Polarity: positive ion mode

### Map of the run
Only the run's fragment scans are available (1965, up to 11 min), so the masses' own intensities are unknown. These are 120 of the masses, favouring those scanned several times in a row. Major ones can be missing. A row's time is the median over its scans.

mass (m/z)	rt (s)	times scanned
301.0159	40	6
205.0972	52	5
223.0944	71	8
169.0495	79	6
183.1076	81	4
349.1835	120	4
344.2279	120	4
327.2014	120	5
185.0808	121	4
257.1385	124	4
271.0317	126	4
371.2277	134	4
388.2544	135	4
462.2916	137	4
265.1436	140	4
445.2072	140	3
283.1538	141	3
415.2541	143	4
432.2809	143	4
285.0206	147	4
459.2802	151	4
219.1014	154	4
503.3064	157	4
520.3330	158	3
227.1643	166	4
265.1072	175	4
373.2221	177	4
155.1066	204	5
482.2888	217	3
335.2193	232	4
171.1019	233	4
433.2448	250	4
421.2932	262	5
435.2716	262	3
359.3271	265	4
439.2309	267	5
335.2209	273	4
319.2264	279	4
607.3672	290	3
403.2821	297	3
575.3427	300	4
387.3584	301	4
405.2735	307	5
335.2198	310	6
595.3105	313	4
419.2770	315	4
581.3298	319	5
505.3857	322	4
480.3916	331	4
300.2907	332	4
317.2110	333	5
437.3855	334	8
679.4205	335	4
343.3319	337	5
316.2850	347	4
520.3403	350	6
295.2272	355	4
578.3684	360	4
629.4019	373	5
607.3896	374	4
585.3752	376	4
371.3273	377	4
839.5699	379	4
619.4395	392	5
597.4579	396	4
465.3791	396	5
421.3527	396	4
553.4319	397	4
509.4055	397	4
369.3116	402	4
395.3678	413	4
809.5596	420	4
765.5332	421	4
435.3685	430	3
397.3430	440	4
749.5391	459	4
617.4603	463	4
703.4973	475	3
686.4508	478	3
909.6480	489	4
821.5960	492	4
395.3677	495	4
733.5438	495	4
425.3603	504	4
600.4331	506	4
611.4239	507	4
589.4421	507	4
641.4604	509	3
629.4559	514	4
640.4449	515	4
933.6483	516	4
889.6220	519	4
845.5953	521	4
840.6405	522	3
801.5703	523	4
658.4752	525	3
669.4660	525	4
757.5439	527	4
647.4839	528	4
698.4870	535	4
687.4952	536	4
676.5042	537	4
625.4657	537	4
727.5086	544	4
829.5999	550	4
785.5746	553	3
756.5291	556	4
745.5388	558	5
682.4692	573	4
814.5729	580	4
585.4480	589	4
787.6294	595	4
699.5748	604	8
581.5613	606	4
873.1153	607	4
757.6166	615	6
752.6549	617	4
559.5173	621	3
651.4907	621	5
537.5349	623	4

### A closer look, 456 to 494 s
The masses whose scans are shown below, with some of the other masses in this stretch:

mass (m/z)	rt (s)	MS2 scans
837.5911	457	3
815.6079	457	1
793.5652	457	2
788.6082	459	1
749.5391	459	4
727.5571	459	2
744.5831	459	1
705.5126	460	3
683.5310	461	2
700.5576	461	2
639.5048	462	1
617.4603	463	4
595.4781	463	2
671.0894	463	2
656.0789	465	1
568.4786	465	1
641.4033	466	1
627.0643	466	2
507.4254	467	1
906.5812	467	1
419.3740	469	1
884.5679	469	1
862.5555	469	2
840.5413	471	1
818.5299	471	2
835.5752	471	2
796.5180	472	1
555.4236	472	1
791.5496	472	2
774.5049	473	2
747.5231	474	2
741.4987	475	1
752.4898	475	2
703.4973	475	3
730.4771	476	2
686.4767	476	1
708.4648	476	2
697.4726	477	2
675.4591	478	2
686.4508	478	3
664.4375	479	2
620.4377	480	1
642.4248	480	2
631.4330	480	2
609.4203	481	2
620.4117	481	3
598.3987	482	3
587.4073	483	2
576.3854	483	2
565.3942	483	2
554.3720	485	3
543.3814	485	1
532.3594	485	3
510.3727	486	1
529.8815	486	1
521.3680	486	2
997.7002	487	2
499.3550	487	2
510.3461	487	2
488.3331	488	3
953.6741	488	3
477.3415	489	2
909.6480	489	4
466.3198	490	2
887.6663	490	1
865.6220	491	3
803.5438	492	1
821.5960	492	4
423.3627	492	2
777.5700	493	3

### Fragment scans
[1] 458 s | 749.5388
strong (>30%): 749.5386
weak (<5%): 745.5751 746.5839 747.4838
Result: Ion formula probably C38H78NaO12+. Another ion of the same compound would help confirm this.

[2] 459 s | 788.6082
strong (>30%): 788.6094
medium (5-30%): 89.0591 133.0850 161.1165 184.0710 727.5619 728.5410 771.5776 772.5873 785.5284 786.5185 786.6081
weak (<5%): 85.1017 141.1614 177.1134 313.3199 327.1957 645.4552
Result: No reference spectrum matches. No formula scored well. Fragments with one fitting formula: 89.0591 C4H9O2+, 85.1017 C6H13+. Commonly read as 89.0591 (polyethylene glycol unit), though other structures fit.

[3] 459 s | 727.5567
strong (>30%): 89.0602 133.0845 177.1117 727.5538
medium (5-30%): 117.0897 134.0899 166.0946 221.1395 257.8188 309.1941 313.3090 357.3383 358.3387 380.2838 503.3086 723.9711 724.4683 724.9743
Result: Ion formula probably C38H79O12+. This scan alone may not settle the call.

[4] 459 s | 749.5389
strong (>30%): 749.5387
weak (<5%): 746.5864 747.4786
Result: Ion formula probably C38H78NaO12+. Another ion of the same compound would help confirm this.

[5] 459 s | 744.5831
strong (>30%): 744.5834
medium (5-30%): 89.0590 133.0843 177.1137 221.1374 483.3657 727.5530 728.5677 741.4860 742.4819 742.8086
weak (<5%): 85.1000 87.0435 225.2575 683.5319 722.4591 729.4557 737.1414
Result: Ion formula probably C38H82NO12+.

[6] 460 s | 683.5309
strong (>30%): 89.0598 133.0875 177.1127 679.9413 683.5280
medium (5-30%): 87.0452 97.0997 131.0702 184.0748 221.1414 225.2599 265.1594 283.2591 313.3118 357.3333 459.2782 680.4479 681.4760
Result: Ion formula probably C36H75O11+. This scan alone may not settle the call.

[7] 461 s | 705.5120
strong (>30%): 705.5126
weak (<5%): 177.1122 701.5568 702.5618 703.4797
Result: Ion formula probably C36H74NaO11+. Another ion of the same compound would help confirm this.

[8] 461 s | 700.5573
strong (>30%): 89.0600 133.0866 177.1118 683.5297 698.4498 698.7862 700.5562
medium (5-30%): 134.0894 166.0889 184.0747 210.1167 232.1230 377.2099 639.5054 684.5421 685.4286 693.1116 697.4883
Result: Ion formula probably C36H78NO11+.

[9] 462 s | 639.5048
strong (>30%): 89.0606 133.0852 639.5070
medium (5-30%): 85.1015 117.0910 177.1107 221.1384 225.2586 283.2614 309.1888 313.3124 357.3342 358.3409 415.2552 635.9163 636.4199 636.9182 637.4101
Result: Ion formula probably C34H71O10+. This scan alone may not settle the call.
Peak assignments: m/z 639.5070 C34H71O10+ (precursor) | m/z 415.2552 C18H39O10+ | m/z 225.2586 C16H33+ | m/z 117.0910 C6H13O2+ | m/z 85.1015 C6H13+
Ranked candidates for C34H70O10 [M+H]+: CCCCCCCCCCCCCCCCOCCOCCOCCOCCOCCOCCOCCOCCOCCO (15%) | CC(C)(C)OCCCCCCCCCCCCCCOCCOCCOCCOCCOCCOCCOCCOCCO (4%) | not listed (81%)

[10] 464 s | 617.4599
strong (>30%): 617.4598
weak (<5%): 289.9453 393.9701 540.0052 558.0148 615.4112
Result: Ion formula probably C32H66NaO9+. Another ion of the same compound would help confirm this.

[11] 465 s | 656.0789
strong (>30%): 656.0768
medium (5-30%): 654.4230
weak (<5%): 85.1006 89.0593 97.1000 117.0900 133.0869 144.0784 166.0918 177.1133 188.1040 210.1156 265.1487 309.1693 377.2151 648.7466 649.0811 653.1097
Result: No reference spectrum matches. No formula scored well. Fragments with one fitting formula: 89.0593 C4H9O2+, 85.1006 C6H13+. Commonly read as 89.0593 (polyethylene glycol unit), though other structures fit.

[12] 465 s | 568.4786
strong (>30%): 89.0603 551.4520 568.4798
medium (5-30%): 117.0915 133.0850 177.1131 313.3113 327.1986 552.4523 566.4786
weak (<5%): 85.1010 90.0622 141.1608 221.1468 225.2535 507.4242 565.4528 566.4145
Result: Ion formula probably C30H66NO8+. Another ion of the same compound would help confirm this.
Peak assignments: m/z 568.4798 C30H66NO8+ (precursor) | m/z 551.4520 C30H63O8+ (NH3 lost) | m/z 507.4242 C28H59O7+ (C2H7NO lost) | m/z 117.0915 C6H13O2+ | m/z 85.1010 C6H13+

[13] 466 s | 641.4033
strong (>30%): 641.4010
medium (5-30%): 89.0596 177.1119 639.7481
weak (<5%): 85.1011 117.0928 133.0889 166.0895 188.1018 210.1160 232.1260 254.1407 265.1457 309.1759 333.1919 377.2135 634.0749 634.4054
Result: Ion formula probably C36H58NaO8+. This scan alone may not settle the call.

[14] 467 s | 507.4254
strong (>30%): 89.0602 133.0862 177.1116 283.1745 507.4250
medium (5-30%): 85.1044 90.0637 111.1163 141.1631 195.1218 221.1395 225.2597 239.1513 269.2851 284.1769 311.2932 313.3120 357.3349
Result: C28H59O7+; most likely C28H58O7 as [M+H]+. No structure assigned.
Peak assignments: m/z 507.4250 C28H59O7+ (precursor) | m/z 357.3349 C22H45O3+ | m/z 283.1745 C12H27O7+ | m/z 195.1218 C8H19O5+ | m/z 141.1631 C10H21+ | m/z 111.1163 C8H15+
Ranked candidates for C28H58O7 [M+H]+: CCCCCCCCCCCCCCCCOCCOCCOCCOCCOCCOCCO (38%) | not listed (62%)

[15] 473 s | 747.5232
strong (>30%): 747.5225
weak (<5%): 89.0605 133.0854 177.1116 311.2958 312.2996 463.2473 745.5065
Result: Ion formula probably C38H76NaO12+.
Peak assignments: m/z 747.5225 C38H76NaO12+ (precursor) | m/z 311.2958 C20H39O2+ | m/z 89.0605 C4H9O2+
Ranked candidates for C38H76O12 [M+Na]+: CCCCCCCCCCCCCCCCCC(=O)OCCOCCOCCOCCOCCOCCOCCOCCOCCOCCO (51%) | not listed (49%)

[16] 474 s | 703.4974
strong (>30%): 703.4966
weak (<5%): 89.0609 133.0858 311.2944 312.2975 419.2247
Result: C36H72NaO11+; most likely C36H72O11 as [M+Na]+. No structure assigned.
Peak assignments: m/z 703.4966 C36H72NaO11+ (precursor) | m/z 419.2247 C18H36NaO9+ | m/z 311.2944 C20H39O2+
Ranked candidates for C36H72O11 [M+Na]+: CCCCCCCCCCCCCCCCCC(=O)OCCOCCOCCOCCOCCOCCOCCOCCOCCO (48%) | not listed (52%)

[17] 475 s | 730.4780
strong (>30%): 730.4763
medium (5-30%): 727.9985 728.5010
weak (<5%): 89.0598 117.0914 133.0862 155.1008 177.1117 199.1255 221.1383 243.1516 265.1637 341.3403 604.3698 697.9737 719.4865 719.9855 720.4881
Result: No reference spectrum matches. No formula scored well. Fragments with one fitting formula: 89.0598 C4H9O2+. Commonly read as 89.0598 (polyethylene glycol unit), though other structures fit.

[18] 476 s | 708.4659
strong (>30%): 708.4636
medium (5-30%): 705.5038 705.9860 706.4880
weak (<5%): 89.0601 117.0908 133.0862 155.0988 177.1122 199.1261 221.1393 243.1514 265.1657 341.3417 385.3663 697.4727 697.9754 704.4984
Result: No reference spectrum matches. No formula scored well. Fragments with one fitting formula: 117.0908 C6H13O2+, 89.0601 C4H9O2+. Commonly read as 89.0601 (polyethylene glycol unit), though other structures fit.

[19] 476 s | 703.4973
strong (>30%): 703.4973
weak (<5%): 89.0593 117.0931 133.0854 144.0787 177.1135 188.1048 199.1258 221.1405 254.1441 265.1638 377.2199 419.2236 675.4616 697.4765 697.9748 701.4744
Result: Ion formula probably C36H72NaO11+. This scan alone may not settle the call.

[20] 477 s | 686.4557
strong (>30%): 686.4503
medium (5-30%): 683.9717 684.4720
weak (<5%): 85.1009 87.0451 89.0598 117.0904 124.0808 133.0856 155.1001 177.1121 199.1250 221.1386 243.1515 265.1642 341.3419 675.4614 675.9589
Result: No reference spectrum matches. No formula scored well. Fragments with one fitting formula: 89.0598 C4H9O2+, 85.1009 C6H13+. Commonly read as 89.0598 (polyethylene glycol unit), though other structures fit.

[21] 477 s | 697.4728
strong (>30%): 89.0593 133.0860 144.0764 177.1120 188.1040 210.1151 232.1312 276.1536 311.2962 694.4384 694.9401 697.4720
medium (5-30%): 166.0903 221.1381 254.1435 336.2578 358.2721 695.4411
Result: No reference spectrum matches. No formula scored well. Fragments with one fitting formula: 144.0764 C5H10N3O2+, 89.0593 C4H9O2+. Commonly read as 89.0593 (polyethylene glycol unit), though other structures fit.

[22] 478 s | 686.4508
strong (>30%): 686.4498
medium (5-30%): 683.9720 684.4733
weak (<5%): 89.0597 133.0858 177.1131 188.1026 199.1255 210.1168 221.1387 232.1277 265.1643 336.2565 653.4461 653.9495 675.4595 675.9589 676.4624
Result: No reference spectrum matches. No formula scored well. Fragments with one fitting formula: 89.0597 C4H9O2+. Commonly read as 89.0597 (polyethylene glycol unit), though other structures fit.

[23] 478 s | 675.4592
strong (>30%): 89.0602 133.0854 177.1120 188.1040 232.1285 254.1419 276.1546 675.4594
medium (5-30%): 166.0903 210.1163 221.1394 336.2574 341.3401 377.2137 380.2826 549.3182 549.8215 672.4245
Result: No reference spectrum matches. No formula scored well. Fragments with one fitting formula: 89.0602 C4H9O2+. Commonly read as 89.0602 (polyethylene glycol unit), though other structures fit.

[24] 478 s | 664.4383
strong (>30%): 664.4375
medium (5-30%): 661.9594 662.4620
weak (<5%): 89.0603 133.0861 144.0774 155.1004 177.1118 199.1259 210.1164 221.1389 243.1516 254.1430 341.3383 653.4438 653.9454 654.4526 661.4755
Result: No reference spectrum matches. No formula scored well. Fragments with one fitting formula: 89.0603 C4H9O2+. Commonly read as 89.0603 (polyethylene glycol unit), though other structures fit.

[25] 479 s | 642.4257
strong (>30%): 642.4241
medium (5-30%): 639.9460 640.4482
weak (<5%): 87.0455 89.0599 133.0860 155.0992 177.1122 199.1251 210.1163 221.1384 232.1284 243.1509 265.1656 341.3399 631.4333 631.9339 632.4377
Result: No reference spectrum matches. No formula scored well. Fragments with one fitting formula: 89.0599 C4H9O2+. Commonly read as 89.0599 (polyethylene glycol unit), though other structures fit.

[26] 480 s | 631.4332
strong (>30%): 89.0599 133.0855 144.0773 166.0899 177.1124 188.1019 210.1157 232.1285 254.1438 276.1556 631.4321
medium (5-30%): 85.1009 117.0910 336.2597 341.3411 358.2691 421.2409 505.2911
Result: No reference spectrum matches. No formula scored well. Fragments with one fitting formula: 117.0910 C6H13O2+, 89.0599 C4H9O2+, 85.1009 C6H13+. Commonly read as 89.0599 (polyethylene glycol unit), though other structures fit.

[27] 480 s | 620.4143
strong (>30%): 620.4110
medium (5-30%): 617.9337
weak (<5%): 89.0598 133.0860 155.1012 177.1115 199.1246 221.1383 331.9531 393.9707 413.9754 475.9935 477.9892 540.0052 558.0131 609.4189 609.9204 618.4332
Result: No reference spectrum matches. No formula scored well. Fragments with one fitting formula: 89.0598 C4H9O2+. Commonly read as 89.0598 (polyethylene glycol unit), though other structures fit.

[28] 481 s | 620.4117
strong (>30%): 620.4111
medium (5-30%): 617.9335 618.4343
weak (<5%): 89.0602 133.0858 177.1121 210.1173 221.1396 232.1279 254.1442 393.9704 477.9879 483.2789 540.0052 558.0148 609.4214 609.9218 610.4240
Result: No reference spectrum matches. No formula scored well. Fragments with one fitting formula: 89.0602 C4H9O2+. Commonly read as 89.0602 (polyethylene glycol unit), though other structures fit.

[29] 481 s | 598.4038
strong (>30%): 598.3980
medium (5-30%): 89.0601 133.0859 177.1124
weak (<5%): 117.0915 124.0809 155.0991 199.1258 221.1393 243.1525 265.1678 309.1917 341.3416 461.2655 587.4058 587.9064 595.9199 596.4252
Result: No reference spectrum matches. No formula scored well. Fragments with one fitting formula: 117.0915 C6H13O2+, 89.0601 C4H9O2+. Commonly read as 89.0601 (polyethylene glycol unit), though other structures fit.

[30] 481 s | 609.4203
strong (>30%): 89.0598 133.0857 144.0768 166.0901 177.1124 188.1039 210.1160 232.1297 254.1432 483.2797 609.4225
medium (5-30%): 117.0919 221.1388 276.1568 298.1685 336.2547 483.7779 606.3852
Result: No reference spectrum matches. No formula scored well. Fragments with one fitting formula: 144.0768 C5H10N3O2+, 89.0598 C4H9O2+. Commonly read as 89.0598 (polyethylene glycol unit), though other structures fit.

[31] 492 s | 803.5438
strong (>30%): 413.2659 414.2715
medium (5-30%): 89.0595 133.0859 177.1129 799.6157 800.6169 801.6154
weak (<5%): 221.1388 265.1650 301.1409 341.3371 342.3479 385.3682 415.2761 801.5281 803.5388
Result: Ion formula C48H76NaO8+; adduct and structure open. Likely class: Steroids and steroid derivatives.
Peak assignments: m/z 803.5388 C48H76NaO8+ (precursor) | m/z 413.2659 C24H38NaO4+ | m/z 301.1409 C16H22NaO4+

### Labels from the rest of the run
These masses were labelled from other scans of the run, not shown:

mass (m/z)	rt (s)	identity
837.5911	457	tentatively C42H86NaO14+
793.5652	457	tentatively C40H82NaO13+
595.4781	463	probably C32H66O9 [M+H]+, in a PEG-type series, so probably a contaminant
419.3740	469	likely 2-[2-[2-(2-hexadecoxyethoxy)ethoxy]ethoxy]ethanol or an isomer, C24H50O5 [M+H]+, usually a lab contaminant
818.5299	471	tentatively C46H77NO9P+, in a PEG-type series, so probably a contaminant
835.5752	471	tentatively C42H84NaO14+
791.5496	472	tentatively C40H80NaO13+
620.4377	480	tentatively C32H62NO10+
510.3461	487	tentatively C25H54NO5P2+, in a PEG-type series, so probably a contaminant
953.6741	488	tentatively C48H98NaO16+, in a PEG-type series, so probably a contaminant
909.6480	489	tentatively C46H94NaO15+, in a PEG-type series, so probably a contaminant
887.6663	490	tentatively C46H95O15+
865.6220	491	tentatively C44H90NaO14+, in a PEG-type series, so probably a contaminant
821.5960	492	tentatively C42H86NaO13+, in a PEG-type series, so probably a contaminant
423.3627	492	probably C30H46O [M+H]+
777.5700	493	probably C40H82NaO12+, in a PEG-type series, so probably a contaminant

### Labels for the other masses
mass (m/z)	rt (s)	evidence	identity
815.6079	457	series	likely a PEG-type polymer or detergent, in a series with steps of C2H4O
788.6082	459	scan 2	unlabelled
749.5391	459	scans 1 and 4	tentatively C38H78NaO12+
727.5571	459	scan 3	tentatively C38H79O12+, in a PEG-type series, so probably a contaminant
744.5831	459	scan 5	tentatively C38H82NO12+
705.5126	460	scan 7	tentatively C36H74NaO11+
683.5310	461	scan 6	tentatively C36H75O11+, in a PEG-type series, so probably a contaminant
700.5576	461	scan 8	tentatively C36H78NO11+
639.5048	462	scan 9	tentatively C34H71O10+, in a PEG-type series, so probably a contaminant
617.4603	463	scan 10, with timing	probably [M+Na]+ of the molecule that gives 595.4781 (C32H66O9), in a PEG-type series, so probably a contaminant
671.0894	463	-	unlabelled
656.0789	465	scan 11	unlabelled
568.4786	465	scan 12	tentatively C30H66NO8+
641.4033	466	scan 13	tentatively C36H58NaO8+
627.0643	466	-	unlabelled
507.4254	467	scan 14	probably C28H58O7 [M+H]+, in a PEG-type series, so probably a contaminant
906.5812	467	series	likely a PEG-type polymer or detergent, in a series with steps of C2H4O
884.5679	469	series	likely a PEG-type polymer or detergent, in a series with steps of C2H4O
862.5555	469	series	likely a PEG-type polymer or detergent, in a series with steps of C2H4O
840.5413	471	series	likely a PEG-type polymer or detergent, in a series with steps of C2H4O
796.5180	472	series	likely a PEG-type polymer or detergent, in a series with steps of C2H4O
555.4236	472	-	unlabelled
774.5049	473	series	likely a PEG-type polymer or detergent, in a series with steps of C2H4O
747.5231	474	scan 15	tentatively C38H76NaO12+
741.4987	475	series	likely a PEG-type polymer or detergent, in a series with steps of C2H4O
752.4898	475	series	likely a PEG-type polymer or detergent, in a series with steps of C2H4O
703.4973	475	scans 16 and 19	probably C36H72O11 [M+Na]+
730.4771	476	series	likely a PEG-type polymer or detergent, in a series with steps of C2H4O
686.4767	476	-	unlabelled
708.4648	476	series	likely a PEG-type polymer or detergent, in a series with steps of C2H4O
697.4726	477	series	likely a PEG-type polymer or detergent, in a series with steps of C2H4O
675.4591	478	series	likely a PEG-type polymer or detergent, in a series with steps of C2H4O
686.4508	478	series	likely a PEG-type polymer or detergent, in a series with steps of C2H4O
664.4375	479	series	likely a PEG-type polymer or detergent, in a series with steps of C2H4O
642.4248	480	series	likely a PEG-type polymer or detergent, in a series with steps of C2H4O
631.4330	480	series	likely a PEG-type polymer or detergent, in a series with steps of C2H4O
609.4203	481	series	likely a PEG-type polymer or detergent, in a series with steps of C2H4O
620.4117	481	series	likely a PEG-type polymer or detergent, in a series with steps of C2H4O
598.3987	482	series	likely a PEG-type polymer or detergent, in a series with steps of C2H4O
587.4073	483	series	likely a PEG-type polymer or detergent, in a series with steps of C2H4O
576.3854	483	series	likely a PEG-type polymer or detergent, in a series with steps of C2H4O
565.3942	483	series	likely a PEG-type polymer or detergent, in a series with steps of C2H4O
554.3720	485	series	likely a PEG-type polymer or detergent, in a series with steps of C2H4O
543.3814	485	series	likely a PEG-type polymer or detergent, in a series with steps of C2H4O
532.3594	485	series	likely a PEG-type polymer or detergent, in a series with steps of C2H4O
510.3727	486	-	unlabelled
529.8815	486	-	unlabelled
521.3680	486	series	likely a PEG-type polymer or detergent, in a series with steps of C2H4O
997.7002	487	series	likely a PEG-type polymer or detergent, in a series with steps of C2H4O
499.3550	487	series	likely a PEG-type polymer or detergent, in a series with steps of C2H4O
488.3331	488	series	likely a PEG-type polymer or detergent, in a series with steps of C2H4O
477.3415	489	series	likely a PEG-type polymer or detergent, in a series with steps of C2H4O
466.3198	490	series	likely a PEG-type polymer or detergent, in a series with steps of C2H4O
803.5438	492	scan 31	C48H76NaO8+

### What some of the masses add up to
- At 463 s, 2 masses probably come from one molecule, C32H66O9, in a PEG-type series, so probably a contaminant: 595.4781 [M+H]+ and 617.4603 [M+Na]+.